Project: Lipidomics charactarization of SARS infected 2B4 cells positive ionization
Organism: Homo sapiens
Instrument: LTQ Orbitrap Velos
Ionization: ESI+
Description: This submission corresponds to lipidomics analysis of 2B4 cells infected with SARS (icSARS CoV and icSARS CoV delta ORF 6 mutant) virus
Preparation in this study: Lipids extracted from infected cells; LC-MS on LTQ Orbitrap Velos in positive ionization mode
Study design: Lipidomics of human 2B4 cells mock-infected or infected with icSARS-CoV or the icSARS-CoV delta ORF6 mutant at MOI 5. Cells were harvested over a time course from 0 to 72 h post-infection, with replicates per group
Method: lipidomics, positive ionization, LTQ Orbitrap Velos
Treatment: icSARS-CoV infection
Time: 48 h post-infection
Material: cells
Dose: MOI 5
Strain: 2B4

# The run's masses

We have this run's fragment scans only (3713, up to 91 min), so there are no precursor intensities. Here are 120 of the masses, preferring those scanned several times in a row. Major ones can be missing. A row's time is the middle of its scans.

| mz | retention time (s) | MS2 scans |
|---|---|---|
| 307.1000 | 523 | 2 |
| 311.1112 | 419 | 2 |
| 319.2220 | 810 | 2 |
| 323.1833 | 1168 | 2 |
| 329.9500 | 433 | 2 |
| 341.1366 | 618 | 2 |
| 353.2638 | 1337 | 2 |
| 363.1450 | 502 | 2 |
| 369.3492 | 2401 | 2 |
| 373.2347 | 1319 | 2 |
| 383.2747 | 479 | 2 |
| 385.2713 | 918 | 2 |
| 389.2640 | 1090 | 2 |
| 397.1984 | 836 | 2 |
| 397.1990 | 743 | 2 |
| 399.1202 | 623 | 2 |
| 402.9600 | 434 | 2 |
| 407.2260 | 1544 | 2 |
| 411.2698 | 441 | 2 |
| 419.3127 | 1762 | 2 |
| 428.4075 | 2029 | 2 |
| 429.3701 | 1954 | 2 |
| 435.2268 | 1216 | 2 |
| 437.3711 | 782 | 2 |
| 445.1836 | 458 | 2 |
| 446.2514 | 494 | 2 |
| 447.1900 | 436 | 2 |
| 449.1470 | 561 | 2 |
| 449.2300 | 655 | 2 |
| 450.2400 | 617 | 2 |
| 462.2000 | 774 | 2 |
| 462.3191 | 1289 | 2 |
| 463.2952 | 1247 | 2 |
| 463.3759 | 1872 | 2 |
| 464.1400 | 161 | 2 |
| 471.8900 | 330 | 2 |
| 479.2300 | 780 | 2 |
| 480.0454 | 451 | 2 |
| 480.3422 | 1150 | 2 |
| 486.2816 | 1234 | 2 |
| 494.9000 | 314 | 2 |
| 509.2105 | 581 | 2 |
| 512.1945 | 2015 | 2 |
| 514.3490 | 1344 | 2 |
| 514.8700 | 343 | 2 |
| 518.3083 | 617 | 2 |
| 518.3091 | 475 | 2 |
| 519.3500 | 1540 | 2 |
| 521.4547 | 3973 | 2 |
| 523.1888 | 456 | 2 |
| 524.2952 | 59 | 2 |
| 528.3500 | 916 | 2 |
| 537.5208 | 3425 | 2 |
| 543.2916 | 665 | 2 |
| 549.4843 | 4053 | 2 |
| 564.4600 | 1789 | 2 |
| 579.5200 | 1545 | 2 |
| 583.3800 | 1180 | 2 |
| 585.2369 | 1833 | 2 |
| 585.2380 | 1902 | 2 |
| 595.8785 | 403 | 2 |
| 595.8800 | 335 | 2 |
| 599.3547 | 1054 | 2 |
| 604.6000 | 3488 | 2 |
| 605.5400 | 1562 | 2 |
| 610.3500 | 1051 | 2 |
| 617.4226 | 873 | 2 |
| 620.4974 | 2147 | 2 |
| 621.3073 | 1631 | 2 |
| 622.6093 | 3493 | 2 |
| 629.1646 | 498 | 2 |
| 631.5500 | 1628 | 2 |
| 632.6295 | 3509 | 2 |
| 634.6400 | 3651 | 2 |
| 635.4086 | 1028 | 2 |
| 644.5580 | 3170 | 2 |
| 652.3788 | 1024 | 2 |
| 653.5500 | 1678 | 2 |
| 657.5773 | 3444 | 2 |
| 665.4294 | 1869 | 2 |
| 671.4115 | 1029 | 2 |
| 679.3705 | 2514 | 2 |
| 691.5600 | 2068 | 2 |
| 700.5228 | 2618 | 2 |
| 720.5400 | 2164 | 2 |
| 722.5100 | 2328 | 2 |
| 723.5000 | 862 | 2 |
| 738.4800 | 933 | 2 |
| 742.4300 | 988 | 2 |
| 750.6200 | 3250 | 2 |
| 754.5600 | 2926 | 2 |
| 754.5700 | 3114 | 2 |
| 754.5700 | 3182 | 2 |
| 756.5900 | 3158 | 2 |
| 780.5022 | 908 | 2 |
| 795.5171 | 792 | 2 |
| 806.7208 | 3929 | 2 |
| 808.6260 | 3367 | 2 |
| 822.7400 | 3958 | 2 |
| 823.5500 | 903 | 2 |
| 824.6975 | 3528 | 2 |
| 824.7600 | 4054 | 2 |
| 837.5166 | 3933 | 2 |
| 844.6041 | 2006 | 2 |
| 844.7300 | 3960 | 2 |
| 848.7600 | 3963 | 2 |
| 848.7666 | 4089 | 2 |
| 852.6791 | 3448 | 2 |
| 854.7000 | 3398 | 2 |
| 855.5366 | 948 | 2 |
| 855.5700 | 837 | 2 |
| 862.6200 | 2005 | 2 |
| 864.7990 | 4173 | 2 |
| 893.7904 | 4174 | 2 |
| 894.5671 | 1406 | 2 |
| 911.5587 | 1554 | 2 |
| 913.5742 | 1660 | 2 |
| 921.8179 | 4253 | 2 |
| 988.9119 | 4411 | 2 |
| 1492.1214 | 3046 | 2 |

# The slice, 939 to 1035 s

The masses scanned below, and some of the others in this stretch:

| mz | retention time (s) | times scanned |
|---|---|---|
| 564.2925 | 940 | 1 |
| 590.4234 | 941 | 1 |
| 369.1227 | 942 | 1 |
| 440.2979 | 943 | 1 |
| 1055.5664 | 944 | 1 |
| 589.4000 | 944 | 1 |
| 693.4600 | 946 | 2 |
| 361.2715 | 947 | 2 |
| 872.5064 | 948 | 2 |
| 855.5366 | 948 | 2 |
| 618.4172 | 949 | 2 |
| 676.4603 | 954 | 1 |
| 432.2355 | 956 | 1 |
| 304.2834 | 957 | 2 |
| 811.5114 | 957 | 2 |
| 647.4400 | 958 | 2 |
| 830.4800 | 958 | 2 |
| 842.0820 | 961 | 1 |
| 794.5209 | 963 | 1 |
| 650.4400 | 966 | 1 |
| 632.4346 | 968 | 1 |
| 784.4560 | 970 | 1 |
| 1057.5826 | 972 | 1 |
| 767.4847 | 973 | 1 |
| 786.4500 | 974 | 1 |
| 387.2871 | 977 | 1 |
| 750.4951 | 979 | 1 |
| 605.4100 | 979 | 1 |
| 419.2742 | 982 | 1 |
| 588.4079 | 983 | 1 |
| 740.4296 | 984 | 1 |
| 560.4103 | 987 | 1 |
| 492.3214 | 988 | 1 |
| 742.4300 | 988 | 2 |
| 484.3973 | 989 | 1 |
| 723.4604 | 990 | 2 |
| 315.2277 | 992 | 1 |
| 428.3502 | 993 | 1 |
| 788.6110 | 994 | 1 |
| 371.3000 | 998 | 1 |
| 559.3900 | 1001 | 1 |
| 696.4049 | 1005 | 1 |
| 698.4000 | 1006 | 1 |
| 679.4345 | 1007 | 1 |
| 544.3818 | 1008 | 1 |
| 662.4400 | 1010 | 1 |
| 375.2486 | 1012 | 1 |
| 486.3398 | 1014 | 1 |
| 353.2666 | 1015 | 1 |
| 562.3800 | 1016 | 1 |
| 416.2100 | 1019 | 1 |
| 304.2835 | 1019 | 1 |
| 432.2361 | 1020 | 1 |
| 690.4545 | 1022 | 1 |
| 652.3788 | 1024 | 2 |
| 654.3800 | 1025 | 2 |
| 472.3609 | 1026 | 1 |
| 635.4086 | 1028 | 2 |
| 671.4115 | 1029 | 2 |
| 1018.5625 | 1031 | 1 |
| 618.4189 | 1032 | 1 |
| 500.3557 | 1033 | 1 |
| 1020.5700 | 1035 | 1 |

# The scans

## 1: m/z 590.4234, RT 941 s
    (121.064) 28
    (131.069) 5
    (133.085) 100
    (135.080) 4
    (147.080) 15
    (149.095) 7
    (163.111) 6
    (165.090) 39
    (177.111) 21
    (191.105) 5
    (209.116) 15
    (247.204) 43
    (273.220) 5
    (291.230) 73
[M+NH4]+ of C31H56O9; a weak lead is CCCCCCCCCc1ccc(OCCOCCOCCOCCOCCOCCOCCOCCO)cc1 or something close to it.
Fragment ions:
- 121.064 = C8H9O+
- 131.069 = C6H11O3+
- 135.080 = C9H11O+
- 147.080 = C10H11O+
- 149.095 = C10H13O+
- 163.111 = C11H15O+
- 165.090 = C10H13O2+
- 191.105 = C12H15O2+
- 209.116 = C12H17O3+
- 247.204 = C17H27O+
- 273.220 = C19H29O+
- 291.230 = C19H31O2+
Candidates for C31H56O9 [M+NH4]+, with the chance of each:
- CCCCCCCCCc1ccc(OCCOCCOCCOCCOCCOCCOCCOCCO)cc1 26%
- CCCCCCC(C)(C)c1ccc(OCCOCCOCCOCCOCCOCCOCCOCCO)cc1 6%
- CCC(C)CCC(CC)c1ccc(OCCOCCOCCOCCOCCOCCOCCOCCO)cc1 4%
- CCCCC(CCCC)c1ccc(OCCOCCOCCOCCOCCOCCOCCOCCO)cc1 4%
- CCCCCC(C)(CC)c1ccc(OCCOCCOCCOCCOCCOCCOCCOCCO)cc1 3%
- none of these 57%

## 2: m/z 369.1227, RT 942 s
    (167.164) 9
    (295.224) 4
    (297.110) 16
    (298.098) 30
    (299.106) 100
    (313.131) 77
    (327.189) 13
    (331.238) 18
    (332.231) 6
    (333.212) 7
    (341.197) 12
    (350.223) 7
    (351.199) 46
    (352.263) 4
Tentative composition C21H22O4P+. A better scan would help confirm this.

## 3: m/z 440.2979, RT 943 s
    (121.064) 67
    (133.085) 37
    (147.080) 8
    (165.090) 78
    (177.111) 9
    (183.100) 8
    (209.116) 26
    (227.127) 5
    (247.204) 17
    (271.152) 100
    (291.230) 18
Formula candidates: C24H42NO6+, score 0.84. Under C24H42NO6+: peaks explained: 291.230 C19H31O2+, 271.152 C14H23O5+, 247.204 C17H27O+, 227.127 C12H19O4+, 209.116 C12H17O3+, 183.100 C10H15O3+, 165.090 C10H13O2+, 147.080 C10H11O+, 121.064 C8H9O+. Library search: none.

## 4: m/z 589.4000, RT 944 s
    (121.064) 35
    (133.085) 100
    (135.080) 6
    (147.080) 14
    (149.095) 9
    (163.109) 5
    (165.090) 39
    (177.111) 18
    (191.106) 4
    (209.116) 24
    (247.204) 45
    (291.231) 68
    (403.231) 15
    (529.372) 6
C30H57N2O9+; most likely C30H53NO9 as [M+NH4]+. No structure assigned.
Fragment ions:
- 121.064 = C8H9O+
- 133.085 = C6H13O3+
- 135.080 = C9H11O+
- 147.080 = C10H11O+
- 149.095 = C10H13O+
- 165.090 = C10H13O2+
- 177.111 = C8H17O4+
- 191.106 = C12H15O2+
- 209.116 = C12H17O3+
- 247.204 = C17H27O+
- 291.231 = C19H31O2+
- 403.231 = C20H35O8+ loss of C10H22N2O
- 529.372 = C29H53O8+ loss of CH4N2O
Candidates for C30H53NO9 [M+NH4]+, with the chance of each:
- CCCCCCCCCc1ccc(OCCOCCOCCOCCOCCOCCOCCOC(N)=O)cc1 (in silico) 11%
- none of these 89%

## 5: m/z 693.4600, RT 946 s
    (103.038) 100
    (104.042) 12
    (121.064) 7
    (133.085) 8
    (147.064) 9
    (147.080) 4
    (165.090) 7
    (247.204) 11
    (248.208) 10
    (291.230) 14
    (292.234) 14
Small ions: 133.085 C6H13O3+, 121.064 C8H9O+, 103.038 C4H7O3+. No confident formula. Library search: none.

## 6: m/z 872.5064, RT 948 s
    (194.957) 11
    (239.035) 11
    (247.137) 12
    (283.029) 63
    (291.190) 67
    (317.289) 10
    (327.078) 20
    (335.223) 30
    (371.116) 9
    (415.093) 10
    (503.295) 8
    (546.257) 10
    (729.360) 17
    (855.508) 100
Tentative composition C48H74NO13+. A better scan would help confirm this.
Fragment ions:
- 283.029 = C8H11O11+
- 335.223 = C23H29NO+•
- 371.116 = C13H23O12+
- 415.093 = C28H15O4+
- 855.508 = C48H73NO12+•

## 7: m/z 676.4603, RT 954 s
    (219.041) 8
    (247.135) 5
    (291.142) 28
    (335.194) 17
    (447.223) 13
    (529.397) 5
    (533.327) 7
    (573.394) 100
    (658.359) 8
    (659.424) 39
[M+NH4]+ of C35H62O11; a weak lead is CCCCCCCCCc1ccc(OCCOCCOCCOCCOCCOCCOCCOCCOCCOCC=O)cc1 or something close to it. A better scan would help confirm this.
Fragment ions:
- 291.142 = C13H23O7+
- 573.394 = C31H57O9+ loss of C4H9NO2

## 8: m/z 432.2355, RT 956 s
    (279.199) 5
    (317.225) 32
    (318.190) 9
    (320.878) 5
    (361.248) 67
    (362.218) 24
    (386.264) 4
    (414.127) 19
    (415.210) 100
Tentative composition C24H34NO6+.

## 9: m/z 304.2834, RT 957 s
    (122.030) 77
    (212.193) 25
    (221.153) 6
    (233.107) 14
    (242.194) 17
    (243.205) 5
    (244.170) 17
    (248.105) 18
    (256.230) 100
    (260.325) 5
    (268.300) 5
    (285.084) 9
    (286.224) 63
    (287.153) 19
Tentative composition C17H38NO3+. A better scan would help confirm this. Much of the strong signal is not assigned to this ion.

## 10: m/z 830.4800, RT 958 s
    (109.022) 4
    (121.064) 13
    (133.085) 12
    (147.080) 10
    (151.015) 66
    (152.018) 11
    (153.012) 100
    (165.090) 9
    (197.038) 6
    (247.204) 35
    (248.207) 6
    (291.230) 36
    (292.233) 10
Small ions: 133.085 C6H13O3+, 121.064 C8H9O+. No confident formula. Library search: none.

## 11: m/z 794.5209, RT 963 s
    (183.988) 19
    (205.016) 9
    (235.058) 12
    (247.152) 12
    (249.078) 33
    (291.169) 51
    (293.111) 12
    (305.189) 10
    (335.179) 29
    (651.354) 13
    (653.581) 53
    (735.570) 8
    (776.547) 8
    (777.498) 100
Composition C40H76NO14+; not identified further. A better scan would help confirm this.
Fragment ions:
- 235.058 = C12H11O5+
- 247.152 = C12H23O5+
- 249.078 = C16H11NO2+•
- 305.189 = C22H25O+
- 651.354 = C31H55O14+ loss of C9H21N
- 777.498 = C40H73O14+ loss of NH3

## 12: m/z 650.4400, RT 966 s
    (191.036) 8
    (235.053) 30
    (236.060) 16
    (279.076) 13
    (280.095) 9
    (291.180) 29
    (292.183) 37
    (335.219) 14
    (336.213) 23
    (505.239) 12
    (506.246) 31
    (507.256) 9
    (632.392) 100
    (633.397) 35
Tentative composition C40H60NO6+. A better scan would help confirm this.

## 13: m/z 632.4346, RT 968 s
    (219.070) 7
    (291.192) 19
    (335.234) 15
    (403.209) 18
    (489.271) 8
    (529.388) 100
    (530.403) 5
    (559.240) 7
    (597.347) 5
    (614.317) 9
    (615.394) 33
Tentative composition C33H62NO10+. A better scan would help confirm this. Much of the strong signal is not assigned to this ion.

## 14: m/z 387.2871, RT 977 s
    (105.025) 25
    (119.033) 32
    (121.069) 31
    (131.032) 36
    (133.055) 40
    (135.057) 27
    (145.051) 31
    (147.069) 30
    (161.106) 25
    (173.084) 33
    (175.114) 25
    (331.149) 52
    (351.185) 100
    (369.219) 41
Composition C25H39O3+; not identified further. A better scan would help confirm this. Much of the strong signal is not assigned to this ion.

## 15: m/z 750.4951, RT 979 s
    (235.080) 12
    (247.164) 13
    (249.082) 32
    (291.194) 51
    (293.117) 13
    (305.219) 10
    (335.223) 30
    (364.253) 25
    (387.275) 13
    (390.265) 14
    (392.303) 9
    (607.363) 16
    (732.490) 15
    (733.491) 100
Composition C38H72NO13+; not identified further. A better scan would help confirm this.
Fragment ions:
- 235.080 = C9H15O7+
- 291.194 = C18H27O3+
- 293.117 = C19H17O3+
- 335.223 = C23H29NO+•
- 387.275 = C24H37NO3+•
- 733.491 = C38H71NO12+•

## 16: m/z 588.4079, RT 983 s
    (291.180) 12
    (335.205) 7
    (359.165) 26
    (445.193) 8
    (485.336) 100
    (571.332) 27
Tentative composition C31H58NO9+. A better scan would help confirm this.

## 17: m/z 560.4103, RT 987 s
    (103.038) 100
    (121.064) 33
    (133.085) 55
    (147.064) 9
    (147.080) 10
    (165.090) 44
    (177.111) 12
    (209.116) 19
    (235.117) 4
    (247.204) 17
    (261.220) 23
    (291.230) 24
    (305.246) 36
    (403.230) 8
Tentative composition C30H58NO8+.
Fragment ions:
- 103.038 = C4H7O3+
- 121.064 = C8H9O+
- 147.064 = C6H11O4+
- 147.080 = C10H11O+
- 165.090 = C10H13O2+
- 209.116 = C12H17O3+
- 235.117 = C10H19O6+
- 247.204 = C17H27O+
- 261.220 = C18H29O+
- 291.230 = C19H31O2+
- 305.246 = C20H33O2+
- 403.230 = C20H35O8+ loss of C10H23N
Candidates for C30H54O8 [M+NH4]+, with the chance of each:
- CCCCCCCCCCc1ccc(OCCOCCOCCOCCOCCOCCOCCO)cc1 (in silico) 7%
- CCCCCCCC(C)(C)c1ccc(OCCOCCOCCOCCOCCOCCOCCO)cc1 (in silico) 3%
- none of these 90%

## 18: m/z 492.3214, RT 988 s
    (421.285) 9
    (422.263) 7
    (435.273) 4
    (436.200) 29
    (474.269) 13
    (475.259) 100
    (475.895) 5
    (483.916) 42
Tentative composition C28H47NO4P+. This ion alone may not settle the call. Much of the strong signal is not assigned to this ion.

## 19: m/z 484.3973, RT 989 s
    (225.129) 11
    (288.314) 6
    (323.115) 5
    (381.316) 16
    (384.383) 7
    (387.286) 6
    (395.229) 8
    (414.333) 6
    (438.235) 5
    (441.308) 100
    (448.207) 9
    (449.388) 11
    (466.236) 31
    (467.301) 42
Tentative composition C28H54NO5+. A better scan would help confirm this. Much of the strong signal is not assigned to this ion.

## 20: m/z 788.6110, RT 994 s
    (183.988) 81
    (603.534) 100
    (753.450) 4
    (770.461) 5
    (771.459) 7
Tentative composition C44H87NO8P+. A better scan would help confirm this.

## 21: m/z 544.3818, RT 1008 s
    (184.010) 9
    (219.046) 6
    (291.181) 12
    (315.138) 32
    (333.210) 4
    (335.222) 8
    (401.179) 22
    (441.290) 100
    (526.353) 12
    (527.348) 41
Tentative composition C29H54NO8+. A better scan would help confirm this.

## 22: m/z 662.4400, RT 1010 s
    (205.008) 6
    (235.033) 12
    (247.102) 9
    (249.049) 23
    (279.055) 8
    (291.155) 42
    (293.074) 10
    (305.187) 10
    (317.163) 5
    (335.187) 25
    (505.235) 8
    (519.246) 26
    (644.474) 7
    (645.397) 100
Tentative composition C34H64NO11+. A better scan would help confirm this. Much of the strong signal is not assigned to this ion.

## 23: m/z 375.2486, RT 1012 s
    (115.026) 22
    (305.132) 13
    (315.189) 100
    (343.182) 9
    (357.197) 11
Tentative composition C21H36NaO4+. This ion alone may not settle the call. Much of the strong signal is not assigned to this ion.

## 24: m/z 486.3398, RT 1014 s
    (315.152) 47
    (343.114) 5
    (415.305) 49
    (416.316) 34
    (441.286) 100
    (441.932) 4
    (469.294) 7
Tentative composition C26H48NO7+. A better scan would help confirm this.

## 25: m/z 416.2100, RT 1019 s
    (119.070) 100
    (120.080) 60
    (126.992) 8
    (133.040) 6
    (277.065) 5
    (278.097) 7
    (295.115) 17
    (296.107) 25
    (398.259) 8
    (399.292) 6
Small ions: 120.080 C8H10N+, 119.070 C5H11O3+. No confident formula. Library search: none.

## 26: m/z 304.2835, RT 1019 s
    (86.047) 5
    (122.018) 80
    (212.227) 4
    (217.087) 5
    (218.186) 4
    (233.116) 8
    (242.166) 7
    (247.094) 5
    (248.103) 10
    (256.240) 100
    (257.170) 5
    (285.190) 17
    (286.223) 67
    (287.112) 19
Tentative composition C17H38NO3+. A better scan would help confirm this.

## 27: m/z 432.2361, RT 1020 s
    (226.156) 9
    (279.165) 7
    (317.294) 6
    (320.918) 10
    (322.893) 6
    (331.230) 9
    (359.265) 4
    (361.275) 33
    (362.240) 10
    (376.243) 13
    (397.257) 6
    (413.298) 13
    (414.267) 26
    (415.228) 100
Tentative composition C24H34NO6+. A better scan would help confirm this. Much of the strong signal is not assigned to this ion.

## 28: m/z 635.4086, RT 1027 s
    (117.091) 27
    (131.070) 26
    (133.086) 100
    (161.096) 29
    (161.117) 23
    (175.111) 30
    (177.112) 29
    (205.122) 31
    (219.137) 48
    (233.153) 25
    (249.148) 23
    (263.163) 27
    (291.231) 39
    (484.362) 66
Small ions: 161.117 C8H17O3+, 133.086 C6H13O3+, 131.070 C6H11O3+, 117.091 C6H13O2+. Formula candidates: C31H59N2O11+, score 0.12. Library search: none.

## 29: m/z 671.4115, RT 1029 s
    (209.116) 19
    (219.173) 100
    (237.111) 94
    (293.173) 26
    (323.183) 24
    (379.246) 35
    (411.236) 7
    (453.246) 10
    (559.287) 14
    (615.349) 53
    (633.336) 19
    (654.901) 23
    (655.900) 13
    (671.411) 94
Tentative composition C39H59O9+.
Fragment ions:
- 209.116 = C12H17O3+
- 219.173 = C15H23O+
- 237.111 = C13H17O4+
- 293.173 = C17H25O4+
- 323.183 = C18H27O5+
- 379.246 = C22H35O5+
- 411.236 = C22H35O7+
- 453.246 = C24H37O8+
- 559.287 = C31H43O9+ loss of C8H16
- 615.349 = C35H51O9+ loss of C4H8
- 671.411 = C39H59O9+ (precursor)
Candidates for C39H58O9 [M+H]+, with the chance of each:
- CC(C)(C)c1cc(CCC(=O)OCC(CO)(CO)COC(=O)C(=O)Cc2cc(C(C)(C)C)c(O)c(C(C)(C)C)c2)cc(C(C)(C)C)c1O (in silico) 13%
- none of these 87%

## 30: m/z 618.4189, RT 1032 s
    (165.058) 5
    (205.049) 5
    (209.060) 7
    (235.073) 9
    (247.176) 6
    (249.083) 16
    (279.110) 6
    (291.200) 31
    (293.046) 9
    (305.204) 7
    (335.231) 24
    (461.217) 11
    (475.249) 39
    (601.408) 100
Tentative composition C32H60NO10+. A better scan would help confirm this. Much of the strong signal is not assigned to this ion.

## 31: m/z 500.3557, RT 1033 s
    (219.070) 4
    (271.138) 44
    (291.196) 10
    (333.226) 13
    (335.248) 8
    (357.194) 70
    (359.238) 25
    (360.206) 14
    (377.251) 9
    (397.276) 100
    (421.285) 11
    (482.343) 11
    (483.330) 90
Composition C27H50NO7+; not identified further. A better scan would help confirm this.

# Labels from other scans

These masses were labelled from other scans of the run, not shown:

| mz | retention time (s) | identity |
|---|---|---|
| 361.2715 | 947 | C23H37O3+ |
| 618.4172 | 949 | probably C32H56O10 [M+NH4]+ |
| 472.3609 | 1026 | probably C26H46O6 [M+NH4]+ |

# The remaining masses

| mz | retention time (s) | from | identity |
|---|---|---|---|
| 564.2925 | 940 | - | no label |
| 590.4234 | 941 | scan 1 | tentatively CCCCCCCCCc1ccc(OCCOCCOCCOCCOCCOCCOCCOCCO)cc1 or an isomer, C31H56O9 [M+NH4]+, usually a lab contaminant |
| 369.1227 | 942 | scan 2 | tentatively C21H22O4P+ |
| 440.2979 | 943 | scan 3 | no label |
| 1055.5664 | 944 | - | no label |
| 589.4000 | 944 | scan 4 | probably C30H53NO9 [M+NH4]+ |
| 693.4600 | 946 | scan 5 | no label |
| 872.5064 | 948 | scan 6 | tentatively C48H74NO13+ |
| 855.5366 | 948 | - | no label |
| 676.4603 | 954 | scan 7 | tentatively CCCCCCCCCc1ccc(OCCOCCOCCOCCOCCOCCOCCOCCOCCOCC=O)cc1 or an isomer, C35H62O11 [M+NH4]+, usually a lab contaminant |
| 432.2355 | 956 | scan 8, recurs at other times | tentatively C24H34NO6+ (perhaps background, or a peak's tail) |
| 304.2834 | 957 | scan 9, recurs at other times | tentatively C17H38NO3+ (the spectrum may be mixed) (perhaps background, or a peak's tail) |
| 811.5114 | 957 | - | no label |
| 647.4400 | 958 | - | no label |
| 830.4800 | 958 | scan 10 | no label |
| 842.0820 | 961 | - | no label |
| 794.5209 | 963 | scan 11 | probably C40H76NO14+ |
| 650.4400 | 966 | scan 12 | tentatively C40H60NO6+ |
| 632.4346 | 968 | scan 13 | tentatively C33H62NO10+ (the spectrum may be mixed) |
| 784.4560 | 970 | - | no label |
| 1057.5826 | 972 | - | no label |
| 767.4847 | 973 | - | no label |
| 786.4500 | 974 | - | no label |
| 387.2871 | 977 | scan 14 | probably C25H39O3+ (the spectrum may be mixed) |
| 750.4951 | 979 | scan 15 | probably C38H72NO13+ |
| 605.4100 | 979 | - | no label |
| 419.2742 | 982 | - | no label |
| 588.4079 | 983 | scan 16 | tentatively C31H58NO9+ |
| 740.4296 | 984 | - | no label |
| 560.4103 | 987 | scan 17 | tentatively C30H58NO8+ |
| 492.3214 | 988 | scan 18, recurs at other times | tentatively C28H47NO4P+ (the spectrum may be mixed) (perhaps background, or a peak's tail) |
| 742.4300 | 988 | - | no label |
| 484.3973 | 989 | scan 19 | tentatively C28H54NO5+ (the spectrum may be mixed) |
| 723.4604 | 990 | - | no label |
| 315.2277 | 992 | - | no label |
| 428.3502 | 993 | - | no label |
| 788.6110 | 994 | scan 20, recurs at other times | tentatively C44H87NO8P+ (perhaps background, or a peak's tail) |
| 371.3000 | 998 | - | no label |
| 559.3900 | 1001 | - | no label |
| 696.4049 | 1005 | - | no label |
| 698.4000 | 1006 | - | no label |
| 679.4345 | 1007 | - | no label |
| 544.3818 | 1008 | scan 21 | tentatively C29H54NO8+ |
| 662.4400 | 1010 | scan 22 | tentatively C34H64NO11+ (the spectrum may be mixed) |
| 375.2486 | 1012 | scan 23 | tentatively C21H36NaO4+ (the spectrum may be mixed) |
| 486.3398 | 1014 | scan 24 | tentatively C26H48NO7+ |
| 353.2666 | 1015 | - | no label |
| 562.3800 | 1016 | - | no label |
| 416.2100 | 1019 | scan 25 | no label |
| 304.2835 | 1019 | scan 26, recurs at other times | tentatively C17H38NO3+ (perhaps background, or a peak's tail) |
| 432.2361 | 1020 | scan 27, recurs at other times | tentatively C24H34NO6+ (the spectrum may be mixed) (perhaps background, or a peak's tail) |
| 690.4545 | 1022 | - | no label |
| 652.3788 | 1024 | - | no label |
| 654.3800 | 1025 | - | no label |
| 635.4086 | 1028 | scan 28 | no label |
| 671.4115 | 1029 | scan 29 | tentatively C39H59O9+ |
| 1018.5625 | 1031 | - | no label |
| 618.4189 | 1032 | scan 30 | tentatively C32H60NO10+ (the spectrum may be mixed) |
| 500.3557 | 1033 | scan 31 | probably C27H50NO7+ |
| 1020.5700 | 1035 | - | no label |